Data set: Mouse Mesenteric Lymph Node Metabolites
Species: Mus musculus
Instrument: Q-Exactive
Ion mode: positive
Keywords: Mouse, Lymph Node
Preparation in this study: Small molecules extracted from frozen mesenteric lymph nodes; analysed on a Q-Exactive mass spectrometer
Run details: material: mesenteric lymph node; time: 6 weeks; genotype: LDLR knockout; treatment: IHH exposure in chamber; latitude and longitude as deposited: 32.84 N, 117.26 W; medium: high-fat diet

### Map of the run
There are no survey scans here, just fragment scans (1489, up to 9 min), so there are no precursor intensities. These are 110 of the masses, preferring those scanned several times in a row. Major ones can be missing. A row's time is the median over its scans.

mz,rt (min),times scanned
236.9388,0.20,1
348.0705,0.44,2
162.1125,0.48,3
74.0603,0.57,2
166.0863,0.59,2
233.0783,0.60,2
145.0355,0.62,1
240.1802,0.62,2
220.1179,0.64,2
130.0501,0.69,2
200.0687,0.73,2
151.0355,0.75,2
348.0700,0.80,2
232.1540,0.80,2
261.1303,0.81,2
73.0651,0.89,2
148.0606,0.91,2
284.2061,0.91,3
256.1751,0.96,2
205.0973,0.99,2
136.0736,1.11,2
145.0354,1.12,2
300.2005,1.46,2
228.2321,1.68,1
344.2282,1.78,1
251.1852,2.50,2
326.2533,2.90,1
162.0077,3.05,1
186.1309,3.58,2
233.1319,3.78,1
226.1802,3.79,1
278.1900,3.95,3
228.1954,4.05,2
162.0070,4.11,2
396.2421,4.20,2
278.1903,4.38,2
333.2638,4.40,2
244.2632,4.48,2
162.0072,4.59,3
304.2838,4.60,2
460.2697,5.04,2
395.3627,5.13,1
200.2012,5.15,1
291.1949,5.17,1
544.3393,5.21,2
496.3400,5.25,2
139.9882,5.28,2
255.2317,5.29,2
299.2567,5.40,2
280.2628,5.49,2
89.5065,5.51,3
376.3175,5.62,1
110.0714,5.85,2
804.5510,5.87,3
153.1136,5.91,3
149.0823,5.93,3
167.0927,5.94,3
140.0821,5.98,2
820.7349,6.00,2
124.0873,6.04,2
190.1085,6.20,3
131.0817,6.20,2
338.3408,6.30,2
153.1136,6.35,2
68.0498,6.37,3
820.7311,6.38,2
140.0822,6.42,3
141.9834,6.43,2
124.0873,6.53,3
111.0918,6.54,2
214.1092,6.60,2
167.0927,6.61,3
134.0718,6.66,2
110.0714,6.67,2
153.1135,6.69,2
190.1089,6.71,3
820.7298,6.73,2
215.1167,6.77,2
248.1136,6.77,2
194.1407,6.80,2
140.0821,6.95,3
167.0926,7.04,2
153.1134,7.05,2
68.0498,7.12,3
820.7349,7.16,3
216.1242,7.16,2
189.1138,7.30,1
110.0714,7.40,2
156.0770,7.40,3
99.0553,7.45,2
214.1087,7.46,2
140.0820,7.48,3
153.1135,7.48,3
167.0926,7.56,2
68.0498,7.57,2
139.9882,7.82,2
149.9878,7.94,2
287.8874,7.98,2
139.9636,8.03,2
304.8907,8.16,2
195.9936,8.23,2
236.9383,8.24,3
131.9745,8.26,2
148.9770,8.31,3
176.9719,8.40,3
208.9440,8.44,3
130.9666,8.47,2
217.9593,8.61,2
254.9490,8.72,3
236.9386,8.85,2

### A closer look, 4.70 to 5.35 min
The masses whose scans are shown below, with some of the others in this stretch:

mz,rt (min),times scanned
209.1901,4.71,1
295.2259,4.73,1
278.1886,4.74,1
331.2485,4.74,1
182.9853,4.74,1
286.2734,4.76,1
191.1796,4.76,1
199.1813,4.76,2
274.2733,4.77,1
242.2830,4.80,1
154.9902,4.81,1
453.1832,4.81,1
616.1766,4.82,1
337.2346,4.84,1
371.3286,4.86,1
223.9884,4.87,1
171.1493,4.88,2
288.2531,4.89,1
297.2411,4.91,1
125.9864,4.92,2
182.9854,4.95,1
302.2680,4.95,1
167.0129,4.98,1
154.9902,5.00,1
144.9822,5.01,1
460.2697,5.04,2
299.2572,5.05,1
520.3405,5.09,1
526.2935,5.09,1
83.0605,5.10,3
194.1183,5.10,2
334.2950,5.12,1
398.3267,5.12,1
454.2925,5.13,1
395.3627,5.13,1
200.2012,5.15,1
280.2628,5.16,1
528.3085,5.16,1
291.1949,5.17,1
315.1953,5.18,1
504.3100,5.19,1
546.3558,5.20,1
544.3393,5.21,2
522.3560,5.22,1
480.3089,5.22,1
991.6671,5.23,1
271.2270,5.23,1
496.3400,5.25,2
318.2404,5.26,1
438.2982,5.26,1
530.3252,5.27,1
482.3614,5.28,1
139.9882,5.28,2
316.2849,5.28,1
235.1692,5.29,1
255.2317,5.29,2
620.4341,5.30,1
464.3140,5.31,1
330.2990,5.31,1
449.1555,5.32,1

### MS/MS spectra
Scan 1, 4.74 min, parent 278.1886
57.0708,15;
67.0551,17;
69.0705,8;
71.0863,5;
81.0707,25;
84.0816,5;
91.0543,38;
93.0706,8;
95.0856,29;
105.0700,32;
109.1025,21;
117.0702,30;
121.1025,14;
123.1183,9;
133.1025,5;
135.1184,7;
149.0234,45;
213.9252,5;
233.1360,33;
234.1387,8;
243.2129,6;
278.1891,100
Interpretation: Ion formula probably C20H24N+. This scan alone may not settle the call.
Assigned peaks: 278.1891: C20H24N+ (precursor); 117.0702: C9H9+; 105.0700: C8H9+; 95.0856: C7H11+; 93.0706: C7H9+; 91.0543: C7H7+; 84.0816: C5H10N+; 81.0707: C6H9+; 71.0863: C5H11+; 69.0705: C5H9+; 67.0551: C5H7+; 57.0708: C4H9+

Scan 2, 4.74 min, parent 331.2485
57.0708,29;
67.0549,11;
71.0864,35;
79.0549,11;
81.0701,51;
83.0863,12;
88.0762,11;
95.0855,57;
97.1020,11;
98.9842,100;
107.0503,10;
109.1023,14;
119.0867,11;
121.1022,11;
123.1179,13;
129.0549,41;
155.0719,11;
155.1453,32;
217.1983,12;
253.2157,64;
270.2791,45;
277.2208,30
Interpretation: Likely formula C18H34O5 ([M+H]+, ion C18H35O5+).
Assigned peaks: 253.2157: C16H29O2+; 129.0549: C6H9O3+; 123.1179: C9H15+; 121.1022: C9H13+; 109.1023: C8H13+; 107.0503: C7H7O+; 97.1020: C7H13+; 95.0855: C7H11+; 83.0863: C6H11+; 81.0701: C6H9+; 79.0549: C6H7+; 71.0864: C5H11+; 67.0549: C5H7+; 57.0708: C4H9+

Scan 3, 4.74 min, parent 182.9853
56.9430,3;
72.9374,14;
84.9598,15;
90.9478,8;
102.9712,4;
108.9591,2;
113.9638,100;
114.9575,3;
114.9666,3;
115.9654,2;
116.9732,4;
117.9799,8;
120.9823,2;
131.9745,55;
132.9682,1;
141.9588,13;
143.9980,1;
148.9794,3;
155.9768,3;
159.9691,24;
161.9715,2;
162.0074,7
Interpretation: Reads as inorganic or metal-containing ion.

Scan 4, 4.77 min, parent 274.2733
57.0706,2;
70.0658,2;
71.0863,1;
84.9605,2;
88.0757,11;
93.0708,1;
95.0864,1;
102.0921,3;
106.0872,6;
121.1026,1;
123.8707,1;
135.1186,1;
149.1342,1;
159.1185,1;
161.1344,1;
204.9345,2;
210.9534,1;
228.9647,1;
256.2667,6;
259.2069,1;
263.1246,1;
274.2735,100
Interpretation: Tentatively Lauryldiethanolamine, CCCCCCCCCCCCN(CCO)CCO or a related isomer (C16H35NO2, [M+H]+). Class: Organonitrogen compounds.
Assigned peaks: 274.2735: C16H36NO2+ (precursor); 106.0872: C4H12NO2+; 102.0921: C5H12NO+; 95.0864: C7H11+; 93.0708: C7H9+; 88.0757: C4H10NO+; 71.0863: C5H11+; 70.0658: C4H8N+; 57.0706: C4H9+

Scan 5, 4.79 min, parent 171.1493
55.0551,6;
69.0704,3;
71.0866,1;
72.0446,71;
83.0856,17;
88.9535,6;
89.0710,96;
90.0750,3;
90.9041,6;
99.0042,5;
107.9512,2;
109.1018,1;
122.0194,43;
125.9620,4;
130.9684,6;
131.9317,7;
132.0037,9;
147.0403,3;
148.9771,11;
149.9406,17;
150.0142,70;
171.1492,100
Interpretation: Tentatively 3-Cyclohexyl-1,1-dimethylurea, CN(C)C(=O)NC1CCCCC1 (C9H18N2O, [M+H]+).
Assigned peaks: 171.1492: C9H19N2O+ (precursor); 89.0710: C3H9N2O+; 83.0856: C6H11+; 72.0446: C3H6NO+; 55.0551: C4H7+
Possible structures for C9H18N2O [M+H]+ (probability): 3-Cyclohexyl-1,1-dimethylurea, CN(C)C(=O)NC1CCCCC1, p=0.62; not listed, p=0.38

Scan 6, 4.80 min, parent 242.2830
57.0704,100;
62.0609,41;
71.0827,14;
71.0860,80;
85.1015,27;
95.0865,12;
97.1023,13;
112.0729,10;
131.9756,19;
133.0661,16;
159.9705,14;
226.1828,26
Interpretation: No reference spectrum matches. No formula scored well. Small ions: 85.1015 C6H13+, 71.0860 C5H11+, 57.0704 C4H9+.

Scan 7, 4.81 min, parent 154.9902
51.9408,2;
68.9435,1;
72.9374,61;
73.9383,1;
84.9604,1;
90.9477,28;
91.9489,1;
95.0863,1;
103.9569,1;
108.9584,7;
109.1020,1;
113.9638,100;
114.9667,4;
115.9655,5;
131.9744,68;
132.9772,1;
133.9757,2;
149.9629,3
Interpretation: Reads as inorganic or metal-containing ion.

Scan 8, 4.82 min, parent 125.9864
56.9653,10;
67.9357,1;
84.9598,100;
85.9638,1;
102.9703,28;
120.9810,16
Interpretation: Reads as calcium adduct ion (CaC3H4NO2+).

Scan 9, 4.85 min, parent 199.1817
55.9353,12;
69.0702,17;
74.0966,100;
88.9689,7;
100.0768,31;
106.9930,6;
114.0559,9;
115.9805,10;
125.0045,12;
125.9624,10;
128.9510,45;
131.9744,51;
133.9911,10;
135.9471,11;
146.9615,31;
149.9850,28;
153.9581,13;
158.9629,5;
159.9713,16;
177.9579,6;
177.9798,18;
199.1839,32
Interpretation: Likely formula C11H22N2O ([M+H]+, ion C11H23N2O+). Much of the strong signal is not assigned to this ion.

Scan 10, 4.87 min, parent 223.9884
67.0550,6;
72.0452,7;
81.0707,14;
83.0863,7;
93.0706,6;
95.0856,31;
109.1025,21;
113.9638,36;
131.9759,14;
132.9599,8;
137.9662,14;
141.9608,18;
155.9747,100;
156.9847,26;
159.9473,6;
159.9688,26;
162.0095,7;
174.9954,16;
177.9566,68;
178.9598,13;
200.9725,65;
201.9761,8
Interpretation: Reads as inorganic or metal-containing ion.

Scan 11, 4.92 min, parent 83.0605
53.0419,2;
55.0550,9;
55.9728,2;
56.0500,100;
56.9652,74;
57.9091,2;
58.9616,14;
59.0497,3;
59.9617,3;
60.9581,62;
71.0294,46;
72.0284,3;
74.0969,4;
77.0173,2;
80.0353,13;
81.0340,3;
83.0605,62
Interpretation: Composition C4H7N2+; not identified further. This scan alone may not settle the call. Much of the strong signal is not assigned to this ion.

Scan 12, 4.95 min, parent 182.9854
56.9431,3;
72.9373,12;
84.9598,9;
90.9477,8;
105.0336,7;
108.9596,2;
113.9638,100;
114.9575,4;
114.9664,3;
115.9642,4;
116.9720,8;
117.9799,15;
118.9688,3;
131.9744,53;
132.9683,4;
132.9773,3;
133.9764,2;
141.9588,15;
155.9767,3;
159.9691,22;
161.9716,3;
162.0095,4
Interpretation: Reads as inorganic or metal-containing ion.

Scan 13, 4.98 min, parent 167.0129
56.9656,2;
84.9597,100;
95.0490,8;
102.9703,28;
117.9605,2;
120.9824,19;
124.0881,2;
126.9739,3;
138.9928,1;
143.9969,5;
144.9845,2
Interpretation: Reads as inorganic or metal-containing ion.

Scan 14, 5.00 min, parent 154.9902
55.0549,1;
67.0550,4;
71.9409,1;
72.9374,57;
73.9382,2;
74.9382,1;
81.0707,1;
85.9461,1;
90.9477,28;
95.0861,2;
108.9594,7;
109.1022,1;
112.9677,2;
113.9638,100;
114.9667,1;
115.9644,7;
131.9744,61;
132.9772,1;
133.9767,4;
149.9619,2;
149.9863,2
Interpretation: Reads as inorganic or metal-containing ion.

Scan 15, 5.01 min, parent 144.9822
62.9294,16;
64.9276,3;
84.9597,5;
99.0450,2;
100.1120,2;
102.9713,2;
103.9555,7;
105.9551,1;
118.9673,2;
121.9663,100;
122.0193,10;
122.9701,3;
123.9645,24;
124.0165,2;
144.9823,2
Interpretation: Reads as inorganic or metal-containing ion.

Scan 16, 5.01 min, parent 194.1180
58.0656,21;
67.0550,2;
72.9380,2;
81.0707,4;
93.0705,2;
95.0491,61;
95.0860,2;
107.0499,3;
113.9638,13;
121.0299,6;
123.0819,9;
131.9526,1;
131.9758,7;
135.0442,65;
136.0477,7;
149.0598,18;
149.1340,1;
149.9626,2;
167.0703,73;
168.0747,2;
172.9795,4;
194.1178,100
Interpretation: Likely formula C11H15NO2 ([M+H]+, ion C11H16NO2+).
Assigned peaks: 194.1178: C11H16NO2+ (precursor); 149.0598: C9H9O2+; 135.0442: C8H7O2+; 107.0499: C7H7O+; 95.0491: C6H7O+; 81.0707: C6H9+; 58.0656: C3H8N+

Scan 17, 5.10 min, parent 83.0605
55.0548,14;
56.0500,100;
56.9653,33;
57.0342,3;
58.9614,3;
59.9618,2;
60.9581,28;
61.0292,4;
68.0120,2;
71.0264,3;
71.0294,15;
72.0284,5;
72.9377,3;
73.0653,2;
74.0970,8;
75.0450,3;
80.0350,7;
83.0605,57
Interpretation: Tentatively Fomepizole, Cc1cn[nH]c1 (C4H6N2, [M+H]+). Class: Azoles.
Assigned peaks: 83.0605: C4H7N2+ (precursor); 56.0500: C3H6N+
Possible structures for C4H6N2 [M+H]+ (probability): Fomepizole, Cc1cn[nH]c1, p=0.50; 4-methylimidazole, Cc1cnc[nH]1, p=0.07; not listed, p=0.43

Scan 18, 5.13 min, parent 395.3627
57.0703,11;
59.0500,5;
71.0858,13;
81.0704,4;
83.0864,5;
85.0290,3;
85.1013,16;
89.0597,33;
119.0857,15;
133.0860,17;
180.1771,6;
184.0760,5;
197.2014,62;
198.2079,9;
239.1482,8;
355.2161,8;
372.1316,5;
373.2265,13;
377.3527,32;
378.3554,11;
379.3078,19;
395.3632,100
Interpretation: Ion formula probably C24H47N2O2+. This scan alone may not settle the call.
Assigned peaks: 395.3632: C24H47N2O2+ (precursor); 377.3527: C24H45N2O+; 197.2014: C12H25N2+; 119.0857: C9H11+; 85.1013: C6H13+; 85.0290: C4H5O2+; 83.0864: C6H11+; 81.0704: C6H9+; 71.0858: C5H11+; 59.0500: C3H7O+; 57.0703: C4H9+

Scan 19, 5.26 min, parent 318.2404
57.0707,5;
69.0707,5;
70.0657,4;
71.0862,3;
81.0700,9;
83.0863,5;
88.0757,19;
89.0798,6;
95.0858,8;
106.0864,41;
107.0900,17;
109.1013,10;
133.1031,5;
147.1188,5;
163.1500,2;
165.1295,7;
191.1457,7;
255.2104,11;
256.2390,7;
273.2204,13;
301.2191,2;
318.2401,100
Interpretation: Ion formula probably C18H33NNaO2+. This ion alone may not settle the call.
Assigned peaks: 318.2401: C18H33NNaO2+ (precursor); 273.2204: C17H30NaO+; 109.1013: C8H13+; 106.0864: C4H12NO2+; 95.0858: C7H11+; 88.0757: C4H10NO+; 83.0863: C6H11+; 81.0700: C6H9+; 71.0862: C5H11+; 70.0657: C4H8N+; 69.0707: C5H9+; 57.0707: C4H9+

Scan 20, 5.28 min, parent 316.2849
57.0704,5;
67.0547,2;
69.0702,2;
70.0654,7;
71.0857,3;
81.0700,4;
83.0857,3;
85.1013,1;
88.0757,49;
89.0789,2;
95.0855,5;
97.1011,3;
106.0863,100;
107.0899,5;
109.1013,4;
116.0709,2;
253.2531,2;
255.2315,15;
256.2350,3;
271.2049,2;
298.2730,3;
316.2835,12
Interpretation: [M+H]+ of C18H37NO3; probably N,N-bis(2-hydroxyethyl)tetradecanamide, CCCCCCCCCCCCCC(=O)N(CCO)CCO or a near isomer. Class: Fatty Acyls.
Assigned peaks: 316.2835: C18H38NO3+ (precursor); 255.2315: C16H31O2+; 106.0863: C4H12NO2+; 95.0855: C7H11+; 88.0757: C4H10NO+; 70.0654: C4H8N+; 57.0704: C4H9+

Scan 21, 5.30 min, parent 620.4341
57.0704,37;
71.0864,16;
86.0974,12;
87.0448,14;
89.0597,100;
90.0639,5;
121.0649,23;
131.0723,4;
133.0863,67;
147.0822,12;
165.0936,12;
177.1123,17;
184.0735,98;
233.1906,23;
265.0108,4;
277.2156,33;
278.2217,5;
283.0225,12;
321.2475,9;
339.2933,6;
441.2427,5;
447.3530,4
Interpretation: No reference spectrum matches. No formula scored well. Small ions: 89.0597 C4H9O2+, 87.0448 C4H7O2+, 86.0974 C5H12N+, 71.0864 C5H11+, 57.0704 C4H9+. Possible markers: 89.0597 (polyethylene glycol unit).

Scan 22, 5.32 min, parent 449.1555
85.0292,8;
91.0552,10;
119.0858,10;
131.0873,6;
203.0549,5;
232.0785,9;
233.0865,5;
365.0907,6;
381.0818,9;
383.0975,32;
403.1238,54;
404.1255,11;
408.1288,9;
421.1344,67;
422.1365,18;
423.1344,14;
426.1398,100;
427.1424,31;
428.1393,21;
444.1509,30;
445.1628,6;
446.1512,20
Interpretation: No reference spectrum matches. No formula scored well. Small ions: 119.0858 C9H11+, 91.0552 C7H7+, 85.0292 C4H5O2+.

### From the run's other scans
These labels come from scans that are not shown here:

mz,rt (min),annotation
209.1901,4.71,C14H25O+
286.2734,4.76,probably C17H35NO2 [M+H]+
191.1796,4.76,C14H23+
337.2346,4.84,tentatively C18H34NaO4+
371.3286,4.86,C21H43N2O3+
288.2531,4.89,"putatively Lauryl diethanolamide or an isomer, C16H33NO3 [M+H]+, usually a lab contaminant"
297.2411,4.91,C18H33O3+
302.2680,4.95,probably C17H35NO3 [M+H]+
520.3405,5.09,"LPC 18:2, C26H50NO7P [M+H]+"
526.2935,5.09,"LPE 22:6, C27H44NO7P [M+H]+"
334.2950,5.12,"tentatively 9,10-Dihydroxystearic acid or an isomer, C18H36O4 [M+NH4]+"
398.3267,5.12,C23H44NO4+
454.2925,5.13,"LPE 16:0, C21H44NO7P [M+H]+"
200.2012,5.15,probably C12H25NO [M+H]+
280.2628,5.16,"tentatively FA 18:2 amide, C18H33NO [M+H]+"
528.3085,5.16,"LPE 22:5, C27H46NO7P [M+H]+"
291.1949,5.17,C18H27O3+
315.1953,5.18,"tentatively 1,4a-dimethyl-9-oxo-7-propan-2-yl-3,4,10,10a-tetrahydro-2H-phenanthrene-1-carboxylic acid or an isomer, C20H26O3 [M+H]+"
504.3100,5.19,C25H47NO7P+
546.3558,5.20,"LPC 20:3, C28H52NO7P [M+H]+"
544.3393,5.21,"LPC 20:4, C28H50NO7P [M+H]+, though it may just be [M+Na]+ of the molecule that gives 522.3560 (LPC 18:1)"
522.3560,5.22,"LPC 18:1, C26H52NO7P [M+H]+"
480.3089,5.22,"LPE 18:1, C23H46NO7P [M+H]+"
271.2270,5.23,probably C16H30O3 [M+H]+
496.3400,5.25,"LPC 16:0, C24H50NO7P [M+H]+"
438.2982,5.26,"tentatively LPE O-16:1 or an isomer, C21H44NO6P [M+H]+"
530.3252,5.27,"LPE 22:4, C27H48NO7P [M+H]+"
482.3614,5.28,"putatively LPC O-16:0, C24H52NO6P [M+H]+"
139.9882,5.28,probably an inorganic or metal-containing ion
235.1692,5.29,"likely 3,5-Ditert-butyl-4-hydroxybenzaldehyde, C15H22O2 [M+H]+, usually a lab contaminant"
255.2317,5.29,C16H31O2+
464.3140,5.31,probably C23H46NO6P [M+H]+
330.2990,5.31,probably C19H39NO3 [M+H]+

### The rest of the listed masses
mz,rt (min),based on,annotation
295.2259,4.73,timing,probably [M+H-2H2O]+ of the molecule that gives 331.2485 (C18H34O5)
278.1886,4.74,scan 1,tentatively C20H24N+
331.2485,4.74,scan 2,probably C18H34O5 [M+H]+
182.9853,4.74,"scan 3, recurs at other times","probably an inorganic or metal-containing ion (perhaps background, or a peak's tail)"
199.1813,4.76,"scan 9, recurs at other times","probably C11H22N2O [M+H]+ (the spectrum may be mixed) (perhaps background, or a peak's tail)"
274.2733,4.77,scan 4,"tentatively Lauryldiethanolamine or an isomer, C16H35NO2 [M+H]+, usually a lab contaminant"
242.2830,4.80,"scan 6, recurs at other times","unlabelled (perhaps background, or a peak's tail)"
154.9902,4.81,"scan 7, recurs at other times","probably an inorganic or metal-containing ion (perhaps background, or a peak's tail)"
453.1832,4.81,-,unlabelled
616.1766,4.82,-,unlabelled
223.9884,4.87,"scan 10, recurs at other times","probably an inorganic or metal-containing ion (perhaps background, or a peak's tail)"
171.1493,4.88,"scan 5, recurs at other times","tentatively 3-Cyclohexyl-1,1-dimethylurea, C9H18N2O [M+H]+ (perhaps background, or a peak's tail)"
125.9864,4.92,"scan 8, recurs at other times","probably a calcium adduct ion (perhaps background, or a peak's tail)"
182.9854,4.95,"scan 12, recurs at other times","probably an inorganic or metal-containing ion (perhaps background, or a peak's tail)"
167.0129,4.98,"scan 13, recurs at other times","probably an inorganic or metal-containing ion (perhaps background, or a peak's tail)"
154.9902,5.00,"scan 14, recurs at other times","probably an inorganic or metal-containing ion (perhaps background, or a peak's tail)"
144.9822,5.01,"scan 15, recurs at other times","probably an inorganic or metal-containing ion (perhaps background, or a peak's tail)"
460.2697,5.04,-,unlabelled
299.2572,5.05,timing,"probably [M+H-H2O]+ of the molecule that gives 334.2950 (tentatively 9,10-Dihydroxystearic acid or an isomer)"
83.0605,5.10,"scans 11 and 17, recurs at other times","tentatively Fomepizole, C4H6N2 [M+H]+ (perhaps background, or a peak's tail)"
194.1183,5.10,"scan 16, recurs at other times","probably C11H15NO2 [M+H]+ (perhaps background, or a peak's tail)"
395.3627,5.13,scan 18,tentatively C24H47N2O2+
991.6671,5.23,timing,probably [2M+H]+ of the molecule that gives 496.3400 (LPC 16:0)
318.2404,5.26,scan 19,tentatively C18H33NNaO2+
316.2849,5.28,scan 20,"likely N,N-bis(2-hydroxyethyl)tetradecanamide or an isomer, C18H37NO3 [M+H]+, usually a lab contaminant"
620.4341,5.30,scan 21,unlabelled
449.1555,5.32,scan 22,unlabelled

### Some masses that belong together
- At 4.74 min, 2 masses probably come from one molecule, C18H34O5: 331.2485 [M+H]+ and 295.2259 [M+H-2H2O]+.
- At 5.12 min, 2 masses probably come from one molecule, tentatively 9,10-Dihydroxystearic acid or an isomer (C18H36O4): 334.2950 [M+NH4]+ and 299.2572 [M+H-H2O]+.
- At 5.25 min, 2 masses probably come from one molecule, LPC 16:0 (C24H50NO7P): 496.3400 [M+H]+ and 991.6671 [2M+H]+.